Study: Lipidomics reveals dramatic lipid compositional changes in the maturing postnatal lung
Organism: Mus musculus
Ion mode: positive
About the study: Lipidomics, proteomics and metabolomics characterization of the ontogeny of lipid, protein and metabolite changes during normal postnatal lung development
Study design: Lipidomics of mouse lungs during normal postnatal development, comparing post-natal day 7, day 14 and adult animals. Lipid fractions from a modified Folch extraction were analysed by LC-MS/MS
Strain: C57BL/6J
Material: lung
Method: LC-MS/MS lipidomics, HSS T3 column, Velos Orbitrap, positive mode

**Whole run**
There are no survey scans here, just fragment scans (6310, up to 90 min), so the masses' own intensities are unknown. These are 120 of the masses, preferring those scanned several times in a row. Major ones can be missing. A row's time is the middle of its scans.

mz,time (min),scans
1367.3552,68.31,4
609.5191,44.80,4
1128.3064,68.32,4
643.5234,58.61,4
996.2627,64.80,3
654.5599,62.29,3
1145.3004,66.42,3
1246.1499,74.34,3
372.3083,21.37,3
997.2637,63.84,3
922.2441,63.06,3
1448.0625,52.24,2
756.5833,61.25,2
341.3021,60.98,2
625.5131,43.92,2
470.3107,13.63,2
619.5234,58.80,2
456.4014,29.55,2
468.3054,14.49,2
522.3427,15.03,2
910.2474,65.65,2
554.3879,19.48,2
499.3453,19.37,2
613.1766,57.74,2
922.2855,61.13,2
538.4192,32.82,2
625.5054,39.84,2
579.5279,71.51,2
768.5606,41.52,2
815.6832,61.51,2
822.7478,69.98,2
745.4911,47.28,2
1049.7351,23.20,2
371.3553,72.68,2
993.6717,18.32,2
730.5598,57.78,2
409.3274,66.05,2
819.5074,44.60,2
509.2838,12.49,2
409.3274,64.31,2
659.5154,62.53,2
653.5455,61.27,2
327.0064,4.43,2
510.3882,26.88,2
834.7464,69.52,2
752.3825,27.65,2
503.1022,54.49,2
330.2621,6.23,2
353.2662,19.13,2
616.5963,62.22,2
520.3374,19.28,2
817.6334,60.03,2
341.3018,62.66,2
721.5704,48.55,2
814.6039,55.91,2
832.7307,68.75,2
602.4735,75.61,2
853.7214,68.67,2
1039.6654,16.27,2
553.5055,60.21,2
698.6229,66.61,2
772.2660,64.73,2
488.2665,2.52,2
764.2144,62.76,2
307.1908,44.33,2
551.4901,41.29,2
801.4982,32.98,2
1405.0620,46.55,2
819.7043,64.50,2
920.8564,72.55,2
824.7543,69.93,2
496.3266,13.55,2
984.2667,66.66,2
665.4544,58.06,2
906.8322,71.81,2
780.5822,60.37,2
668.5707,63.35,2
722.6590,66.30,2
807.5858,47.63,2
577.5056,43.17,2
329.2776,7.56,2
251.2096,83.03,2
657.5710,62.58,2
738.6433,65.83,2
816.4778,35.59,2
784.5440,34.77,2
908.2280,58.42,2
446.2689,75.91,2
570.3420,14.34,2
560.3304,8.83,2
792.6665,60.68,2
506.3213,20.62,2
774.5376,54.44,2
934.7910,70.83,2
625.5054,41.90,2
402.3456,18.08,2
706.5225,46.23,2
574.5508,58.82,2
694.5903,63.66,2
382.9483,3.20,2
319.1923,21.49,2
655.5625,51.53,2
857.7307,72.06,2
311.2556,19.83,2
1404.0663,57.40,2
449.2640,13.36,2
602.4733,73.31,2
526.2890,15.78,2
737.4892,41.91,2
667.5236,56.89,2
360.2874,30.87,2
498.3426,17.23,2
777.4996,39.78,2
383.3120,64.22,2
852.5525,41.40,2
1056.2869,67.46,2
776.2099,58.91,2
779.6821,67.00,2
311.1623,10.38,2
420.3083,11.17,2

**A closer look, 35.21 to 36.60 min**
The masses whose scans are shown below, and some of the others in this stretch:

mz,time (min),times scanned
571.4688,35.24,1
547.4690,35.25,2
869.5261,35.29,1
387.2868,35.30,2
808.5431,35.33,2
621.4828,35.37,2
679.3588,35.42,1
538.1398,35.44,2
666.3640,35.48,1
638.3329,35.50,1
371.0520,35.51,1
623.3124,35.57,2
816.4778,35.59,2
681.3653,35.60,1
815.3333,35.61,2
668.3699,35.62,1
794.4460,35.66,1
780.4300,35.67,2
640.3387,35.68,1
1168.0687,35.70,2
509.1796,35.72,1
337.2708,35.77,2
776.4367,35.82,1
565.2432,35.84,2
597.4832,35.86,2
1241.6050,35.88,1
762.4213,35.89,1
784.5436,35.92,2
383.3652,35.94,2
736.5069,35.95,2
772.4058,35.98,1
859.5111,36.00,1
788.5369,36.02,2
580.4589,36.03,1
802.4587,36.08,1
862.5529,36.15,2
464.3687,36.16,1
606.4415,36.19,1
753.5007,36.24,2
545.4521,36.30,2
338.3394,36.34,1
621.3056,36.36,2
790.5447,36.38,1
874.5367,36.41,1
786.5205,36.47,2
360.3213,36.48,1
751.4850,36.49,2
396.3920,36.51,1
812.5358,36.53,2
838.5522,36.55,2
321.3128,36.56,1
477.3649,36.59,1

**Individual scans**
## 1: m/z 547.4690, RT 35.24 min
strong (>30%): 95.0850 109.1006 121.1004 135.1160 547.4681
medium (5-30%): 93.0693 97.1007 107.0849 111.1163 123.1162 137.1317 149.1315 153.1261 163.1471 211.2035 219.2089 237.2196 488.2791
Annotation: C35H63O4+; most likely C35H64O5 as [M+H-H2O]+. No structure assigned. Confidence 0.92.
Peak formulas, by exact mass: m/z 93.0693 C7H9+; m/z 95.0850 C7H11+; m/z 97.1007 C7H13+; m/z 107.0849 C8H11+; m/z 109.1006 C8H13+; m/z 111.1163 C8H15+; m/z 121.1004 C9H13+; m/z 123.1162 C9H15+; m/z 135.1160 C10H15+; m/z 137.1317 C10H17+; m/z 149.1315 C11H17+; m/z 153.1261 C10H17O+; m/z 163.1471 C12H19+; m/z 211.2035 C14H27O+; m/z 219.2089 C16H27+; m/z 237.2196 C16H29O+; m/z 547.4681 precursor

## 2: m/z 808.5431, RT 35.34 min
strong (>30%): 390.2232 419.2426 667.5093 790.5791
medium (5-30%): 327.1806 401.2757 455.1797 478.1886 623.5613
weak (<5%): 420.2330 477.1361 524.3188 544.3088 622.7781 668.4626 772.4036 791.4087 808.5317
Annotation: Tentative composition C45H79NO9P+. A better scan would help confirm this. Confidence 0.85.
Peak formulas, by exact mass: m/z 327.1806 C20H25NO3+•; m/z 390.2232 C15H37NO8P+; m/z 455.1797 C22H32O8P+; m/z 623.5613 C42H73NO2+•; m/z 668.4626 C37H67NO7P+

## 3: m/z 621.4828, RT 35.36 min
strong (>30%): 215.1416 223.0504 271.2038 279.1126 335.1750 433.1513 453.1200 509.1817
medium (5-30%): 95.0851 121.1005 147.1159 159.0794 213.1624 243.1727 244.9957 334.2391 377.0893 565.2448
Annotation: By mass alone: 147.1159 C11H15+, 121.1005 C9H13+, 95.0851 C7H11+. Formula: undetermined. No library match.

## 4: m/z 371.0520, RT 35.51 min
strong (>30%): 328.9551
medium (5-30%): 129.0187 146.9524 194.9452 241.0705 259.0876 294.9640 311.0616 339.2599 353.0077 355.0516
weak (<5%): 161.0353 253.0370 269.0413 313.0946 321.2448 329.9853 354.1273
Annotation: Reads as metal adduct ion. A better scan would help confirm this. Confidence 0.74.

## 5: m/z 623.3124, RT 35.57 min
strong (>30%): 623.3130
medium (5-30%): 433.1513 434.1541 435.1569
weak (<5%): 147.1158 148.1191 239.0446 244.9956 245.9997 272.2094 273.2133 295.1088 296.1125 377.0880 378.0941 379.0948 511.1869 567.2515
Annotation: Tentative composition C33H51O7P2+. What was isolated is the M+2 isotope of that ion.

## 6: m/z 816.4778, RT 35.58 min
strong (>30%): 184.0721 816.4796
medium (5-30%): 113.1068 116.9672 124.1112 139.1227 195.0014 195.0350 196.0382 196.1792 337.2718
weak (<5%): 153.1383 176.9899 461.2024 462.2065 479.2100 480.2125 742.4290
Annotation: By mass alone: 139.1227 C8H15N2+, 124.1112 C8H14N+, 113.1068 C6H13N2+. Formula: undetermined. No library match.

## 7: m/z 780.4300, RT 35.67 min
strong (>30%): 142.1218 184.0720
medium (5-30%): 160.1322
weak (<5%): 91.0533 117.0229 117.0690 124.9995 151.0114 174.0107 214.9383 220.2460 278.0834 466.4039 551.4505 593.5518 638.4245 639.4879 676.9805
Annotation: By mass alone: 160.1322 C8H18NO2+, 142.1218 C8H16NO+. Formula: undetermined. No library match.

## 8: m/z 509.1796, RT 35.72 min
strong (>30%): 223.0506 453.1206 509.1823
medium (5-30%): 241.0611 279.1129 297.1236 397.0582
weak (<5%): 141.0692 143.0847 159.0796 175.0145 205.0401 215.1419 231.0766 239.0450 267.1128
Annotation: Reads as metal adduct ion. Confidence 0.66.

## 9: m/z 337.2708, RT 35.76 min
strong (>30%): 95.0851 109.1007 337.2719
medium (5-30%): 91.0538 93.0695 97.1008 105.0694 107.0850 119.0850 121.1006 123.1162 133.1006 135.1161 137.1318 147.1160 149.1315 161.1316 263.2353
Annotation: Probably MG 18:2, C21H38O4, as [M+H-H2O]+. Confidence 0.72.
Peak formulas, by exact mass: m/z 91.0538 C7H7+; m/z 93.0695 C7H9+; m/z 95.0851 C7H11+; m/z 97.1008 C7H13+; m/z 105.0694 C8H9+; m/z 107.0850 C8H11+; m/z 109.1007 C8H13+; m/z 119.0850 C9H11+; m/z 121.1006 C9H13+; m/z 123.1162 C9H15+; m/z 133.1006 C10H13+; m/z 135.1161 C10H15+; m/z 137.1318 C10H17+; m/z 147.1160 C11H15+; m/z 149.1315 C11H17+; m/z 161.1316 C12H17+; m/z 263.2353 C18H31O+ loss of C3H6O2; m/z 337.2719 precursor

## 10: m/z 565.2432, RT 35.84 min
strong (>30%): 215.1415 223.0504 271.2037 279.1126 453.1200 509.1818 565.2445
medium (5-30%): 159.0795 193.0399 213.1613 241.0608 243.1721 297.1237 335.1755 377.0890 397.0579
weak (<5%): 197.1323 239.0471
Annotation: Tentative composition C29H43O7P2+. Confidence 0.58.
Peak formulas, by exact mass: m/z 159.0795 C11H11O+; m/z 215.1415 C15H19O+; m/z 223.0504 C11H12O3P+; m/z 241.0608 C11H14O4P+; m/z 243.1721 C17H23O+; m/z 271.2037 C19H27O+; m/z 279.1126 C15H20O3P+; m/z 297.1237 C15H22O4P+; m/z 335.1755 C19H28O3P+; m/z 377.0890 C15H23O7P2+; m/z 397.0579 C17H19O7P2+; m/z 453.1200 C21H27O7P2+; m/z 509.1818 C25H35O7P2+ loss of C4H8; m/z 565.2445 precursor

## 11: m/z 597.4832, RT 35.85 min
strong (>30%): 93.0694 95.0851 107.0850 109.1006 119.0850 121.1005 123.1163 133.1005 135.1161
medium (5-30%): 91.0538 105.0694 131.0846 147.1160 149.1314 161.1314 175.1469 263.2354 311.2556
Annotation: Tentative composition C39H65O4+.
Peak formulas, by exact mass: m/z 91.0538 C7H7+; m/z 93.0694 C7H9+; m/z 95.0851 C7H11+; m/z 105.0694 C8H9+; m/z 107.0850 C8H11+; m/z 109.1006 C8H13+; m/z 119.0850 C9H11+; m/z 121.1005 C9H13+; m/z 123.1163 C9H15+; m/z 131.0846 C10H11+; m/z 133.1005 C10H13+; m/z 135.1161 C10H15+; m/z 147.1160 C11H15+; m/z 149.1314 C11H17+; m/z 161.1314 C12H17+; m/z 175.1469 C13H19+; m/z 263.2354 C18H31O+; m/z 311.2556 C19H35O3+

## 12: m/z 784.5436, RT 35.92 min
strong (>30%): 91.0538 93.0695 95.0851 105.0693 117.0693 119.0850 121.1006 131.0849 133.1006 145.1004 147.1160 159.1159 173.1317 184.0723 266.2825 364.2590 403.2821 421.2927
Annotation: By mass alone: 173.1317 C13H17+, 159.1159 C12H15+, 147.1160 C11H15+, 145.1004 C11H13+, 133.1006 C10H13+, 131.0849 C10H11+, 121.1006 C9H13+, 119.0850 C9H11+, 117.0693 C9H9+, 105.0693 C8H9+, 95.0851 C7H11+, 93.0695 C7H9+, 91.0538 C7H7+. Often a marker: 91.0538 (benzyl or tropylium); isomers are possible. Formula: undetermined. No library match.

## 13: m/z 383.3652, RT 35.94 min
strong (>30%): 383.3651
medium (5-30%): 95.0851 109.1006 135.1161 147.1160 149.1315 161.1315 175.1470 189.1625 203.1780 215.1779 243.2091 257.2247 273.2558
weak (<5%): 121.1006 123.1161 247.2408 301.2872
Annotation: The ion is C28H47+. Confidence 1.00. Likely class: Steroids and steroid derivatives.
Peak formulas, by exact mass: m/z 95.0851 C7H11+; m/z 109.1006 C8H13+; m/z 121.1006 C9H13+; m/z 123.1161 C9H15+; m/z 135.1161 C10H15+; m/z 147.1160 C11H15+; m/z 149.1315 C11H17+; m/z 161.1315 C12H17+; m/z 175.1470 C13H19+; m/z 189.1625 C14H21+; m/z 203.1780 C15H23+; m/z 215.1779 C16H23+; m/z 243.2091 C18H27+; m/z 247.2408 C18H31+; m/z 257.2247 C19H29+; m/z 273.2558 C20H33+; m/z 301.2872 C22H37+ loss of C6H10; m/z 383.3651 precursor

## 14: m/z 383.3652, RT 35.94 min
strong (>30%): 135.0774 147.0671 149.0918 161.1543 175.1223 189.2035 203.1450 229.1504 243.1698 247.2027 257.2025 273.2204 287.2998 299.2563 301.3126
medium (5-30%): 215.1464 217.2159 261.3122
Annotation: The ion is C28H47+. A better scan would help confirm this. Some main peaks are unassigned, so the spectrum may be mixed.

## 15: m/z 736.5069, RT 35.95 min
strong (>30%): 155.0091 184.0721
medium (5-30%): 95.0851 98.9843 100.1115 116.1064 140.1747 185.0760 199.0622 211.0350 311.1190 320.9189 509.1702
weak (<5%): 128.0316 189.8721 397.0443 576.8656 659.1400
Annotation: C38H75NO10P+; most likely C38H74NO10P as [M+H]+. No structure assigned. Confidence 0.71.
Peak formulas, by exact mass: m/z 95.0851 C7H11+; m/z 98.9843 H4O4P+; m/z 100.1115 C6H14N+; m/z 116.1064 C6H14NO+; m/z 155.0091 C3H8O5P+; m/z 184.0721 C5H15NO4P+; m/z 211.0350 C6H12O6P+

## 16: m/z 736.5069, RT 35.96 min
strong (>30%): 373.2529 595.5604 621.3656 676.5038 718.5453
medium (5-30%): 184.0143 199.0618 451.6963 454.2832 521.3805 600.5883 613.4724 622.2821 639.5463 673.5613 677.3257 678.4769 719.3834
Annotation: Tentative composition C38H75NO10P+. A better scan would help confirm this.

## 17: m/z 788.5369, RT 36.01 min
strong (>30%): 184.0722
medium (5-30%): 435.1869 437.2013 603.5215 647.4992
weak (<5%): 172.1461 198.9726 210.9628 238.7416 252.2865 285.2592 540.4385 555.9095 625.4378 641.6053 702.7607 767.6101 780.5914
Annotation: Tentatively the lipid PS 36:2 (C42H78NO10P, [M+H]+). Confidence 0.57.
Peak formulas, by exact mass: m/z 184.0722 C5H15NO4P+; m/z 540.4385 C28H63NO6P+; m/z 647.4992 C36H72O7P+

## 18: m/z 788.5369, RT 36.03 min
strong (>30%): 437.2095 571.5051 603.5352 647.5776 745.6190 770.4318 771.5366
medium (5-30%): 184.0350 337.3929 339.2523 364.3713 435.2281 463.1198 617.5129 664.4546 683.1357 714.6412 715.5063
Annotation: Fragments are those of a phosphatidylserine. Mass fits PS 36:2, C42H78NO10P, as [M+H]+.
Peak formulas, by exact mass: m/z 184.0350 C4H11NO5P+; m/z 339.2523 C20H35O4+; m/z 571.5051 C38H67O3+; m/z 617.5129 C39H69O5+; m/z 771.5366 C42H78NO9P+•

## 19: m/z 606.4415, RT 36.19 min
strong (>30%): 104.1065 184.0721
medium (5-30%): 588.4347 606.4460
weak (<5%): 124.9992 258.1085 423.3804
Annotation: Fragments are those of a lysophosphatidylcholine. Mass fits LPC 24:1, C32H64NO7P, as [M+H]+.
Peak formulas, by exact mass: m/z 104.1065 C5H14NO+; m/z 184.0721 C5H15NO4P+; m/z 588.4347 C32H63NO6P+ loss of H2O; m/z 606.4460 precursor

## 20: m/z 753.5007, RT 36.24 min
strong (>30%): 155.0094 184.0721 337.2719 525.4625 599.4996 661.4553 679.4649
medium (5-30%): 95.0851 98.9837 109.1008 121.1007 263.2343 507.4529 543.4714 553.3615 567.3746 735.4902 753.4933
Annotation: Neutral losses: H2O to 735.4902. By mass alone: 121.1007 C9H13+, 109.1008 C8H13+, 95.0851 C7H11+. Formula: undetermined. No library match.

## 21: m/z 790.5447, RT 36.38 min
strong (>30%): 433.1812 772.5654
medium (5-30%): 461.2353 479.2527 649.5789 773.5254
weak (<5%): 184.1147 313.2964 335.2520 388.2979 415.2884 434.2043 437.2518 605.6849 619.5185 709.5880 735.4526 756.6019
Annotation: Tentative composition C42H79NO10P+. What was isolated is the M+2 isotope of that ion.

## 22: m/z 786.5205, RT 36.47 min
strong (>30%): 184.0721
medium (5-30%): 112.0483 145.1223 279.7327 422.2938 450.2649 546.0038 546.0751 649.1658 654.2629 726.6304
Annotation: Tentative composition C42H77NO10P+. Confidence 0.83.
Peak formulas, by exact mass: m/z 145.1223 C8H17O2+; m/z 184.0721 C5H15NO4P+

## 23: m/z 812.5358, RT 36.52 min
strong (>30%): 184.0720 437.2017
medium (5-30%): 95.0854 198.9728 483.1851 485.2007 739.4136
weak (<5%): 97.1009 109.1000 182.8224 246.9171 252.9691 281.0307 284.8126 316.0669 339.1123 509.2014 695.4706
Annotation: Probably PS 38:4, C44H78NO10P, as [M+H]+. Confidence 0.71.
Peak formulas, by exact mass: m/z 95.0854 C7H11+; m/z 109.1000 C8H13+; m/z 184.0720 C5H15NO4P+

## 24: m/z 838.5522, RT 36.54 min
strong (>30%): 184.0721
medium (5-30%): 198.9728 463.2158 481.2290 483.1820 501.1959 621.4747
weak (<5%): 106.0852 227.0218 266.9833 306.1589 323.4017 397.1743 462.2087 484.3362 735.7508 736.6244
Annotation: Tentative composition C46H81NO10P+. Confidence 0.76.
Peak formulas, by exact mass: m/z 184.0721 C5H15NO4P+

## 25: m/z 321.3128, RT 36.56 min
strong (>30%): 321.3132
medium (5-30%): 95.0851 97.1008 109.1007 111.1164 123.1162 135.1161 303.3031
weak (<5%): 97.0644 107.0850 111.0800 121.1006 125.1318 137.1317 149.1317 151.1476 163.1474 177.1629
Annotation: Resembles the [M+H-H2O]+ spectrum of Lactobacillic acid (CCCCCCC1CC1CCCCCCCCCC(=O)O, m/z 279.2682); the precursor differs by +C3H6. (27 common, 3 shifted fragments) That gives C22H41O+.
Peak formulas, by exact mass: m/z 95.0851 C7H11+; m/z 97.0644 C6H9O+; m/z 97.1008 C7H13+; m/z 107.0850 C8H11+; m/z 109.1007 C8H13+; m/z 111.0800 C7H11O+; m/z 111.1164 C8H15+; m/z 121.1006 C9H13+; m/z 123.1162 C9H15+; m/z 125.1318 C9H17+; m/z 135.1161 C10H15+; m/z 137.1317 C10H17+; m/z 149.1317 C11H17+; m/z 151.1476 C11H19+; m/z 163.1474 C12H19+; m/z 177.1629 C13H21+; m/z 303.3031 C22H39+ loss of H2O; m/z 321.3132 precursor

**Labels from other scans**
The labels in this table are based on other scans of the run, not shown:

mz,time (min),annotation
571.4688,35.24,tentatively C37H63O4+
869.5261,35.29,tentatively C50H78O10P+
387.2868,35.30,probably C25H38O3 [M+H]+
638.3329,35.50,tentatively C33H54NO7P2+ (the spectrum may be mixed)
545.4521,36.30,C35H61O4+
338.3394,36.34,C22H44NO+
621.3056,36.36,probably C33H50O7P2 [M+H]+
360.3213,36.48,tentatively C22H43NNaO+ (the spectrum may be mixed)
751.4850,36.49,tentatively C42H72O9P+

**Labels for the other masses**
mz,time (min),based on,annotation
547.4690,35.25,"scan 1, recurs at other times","probably C35H64O5 [M+H-H2O]+ (perhaps background, or a peak's tail)"
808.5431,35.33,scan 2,tentatively C45H79NO9P+
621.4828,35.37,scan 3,unassigned
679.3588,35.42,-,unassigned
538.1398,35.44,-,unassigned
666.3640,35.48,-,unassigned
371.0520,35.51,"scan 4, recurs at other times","probably a metal adduct ion (perhaps background, or a peak's tail)"
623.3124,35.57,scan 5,perhaps an isotope peak of C33H51O7P2+
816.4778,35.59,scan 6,unassigned
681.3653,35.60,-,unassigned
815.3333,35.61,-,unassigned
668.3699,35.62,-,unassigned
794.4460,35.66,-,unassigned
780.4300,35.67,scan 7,unassigned
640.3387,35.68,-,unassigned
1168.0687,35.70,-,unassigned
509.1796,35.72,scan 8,probably a metal adduct ion
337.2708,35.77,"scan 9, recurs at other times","likely MG 18:2, C21H38O4 [M+H-H2O]+ (perhaps background, or a peak's tail)"
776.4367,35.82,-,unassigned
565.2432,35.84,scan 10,tentatively C29H43O7P2+
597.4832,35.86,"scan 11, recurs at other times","tentatively C39H65O4+ (perhaps background, or a peak's tail)"
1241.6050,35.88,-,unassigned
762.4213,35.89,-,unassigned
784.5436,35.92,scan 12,unassigned
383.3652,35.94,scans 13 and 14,C28H47+
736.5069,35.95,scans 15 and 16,probably C38H74NO10P [M+H]+
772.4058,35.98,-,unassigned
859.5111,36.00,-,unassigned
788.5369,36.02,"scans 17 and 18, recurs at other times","PS 36:2, C42H78NO10P [M+H]+ (perhaps background, or a peak's tail)"
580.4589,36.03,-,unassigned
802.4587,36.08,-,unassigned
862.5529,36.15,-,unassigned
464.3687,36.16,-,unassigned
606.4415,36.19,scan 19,"LPC 24:1, C32H64NO7P [M+H]+"
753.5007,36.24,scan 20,unassigned
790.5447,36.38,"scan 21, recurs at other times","perhaps an isotope peak of C42H79NO10P+ (perhaps background, or a peak's tail)"
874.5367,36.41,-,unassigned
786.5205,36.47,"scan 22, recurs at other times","tentatively C42H77NO10P+ (perhaps background, or a peak's tail)"
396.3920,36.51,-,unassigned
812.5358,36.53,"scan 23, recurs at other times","likely PS 38:4, C44H78NO10P [M+H]+ (perhaps background, or a peak's tail)"
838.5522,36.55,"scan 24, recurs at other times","tentatively C46H81NO10P+ (perhaps background, or a peak's tail)"
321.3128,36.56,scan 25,C22H41O+
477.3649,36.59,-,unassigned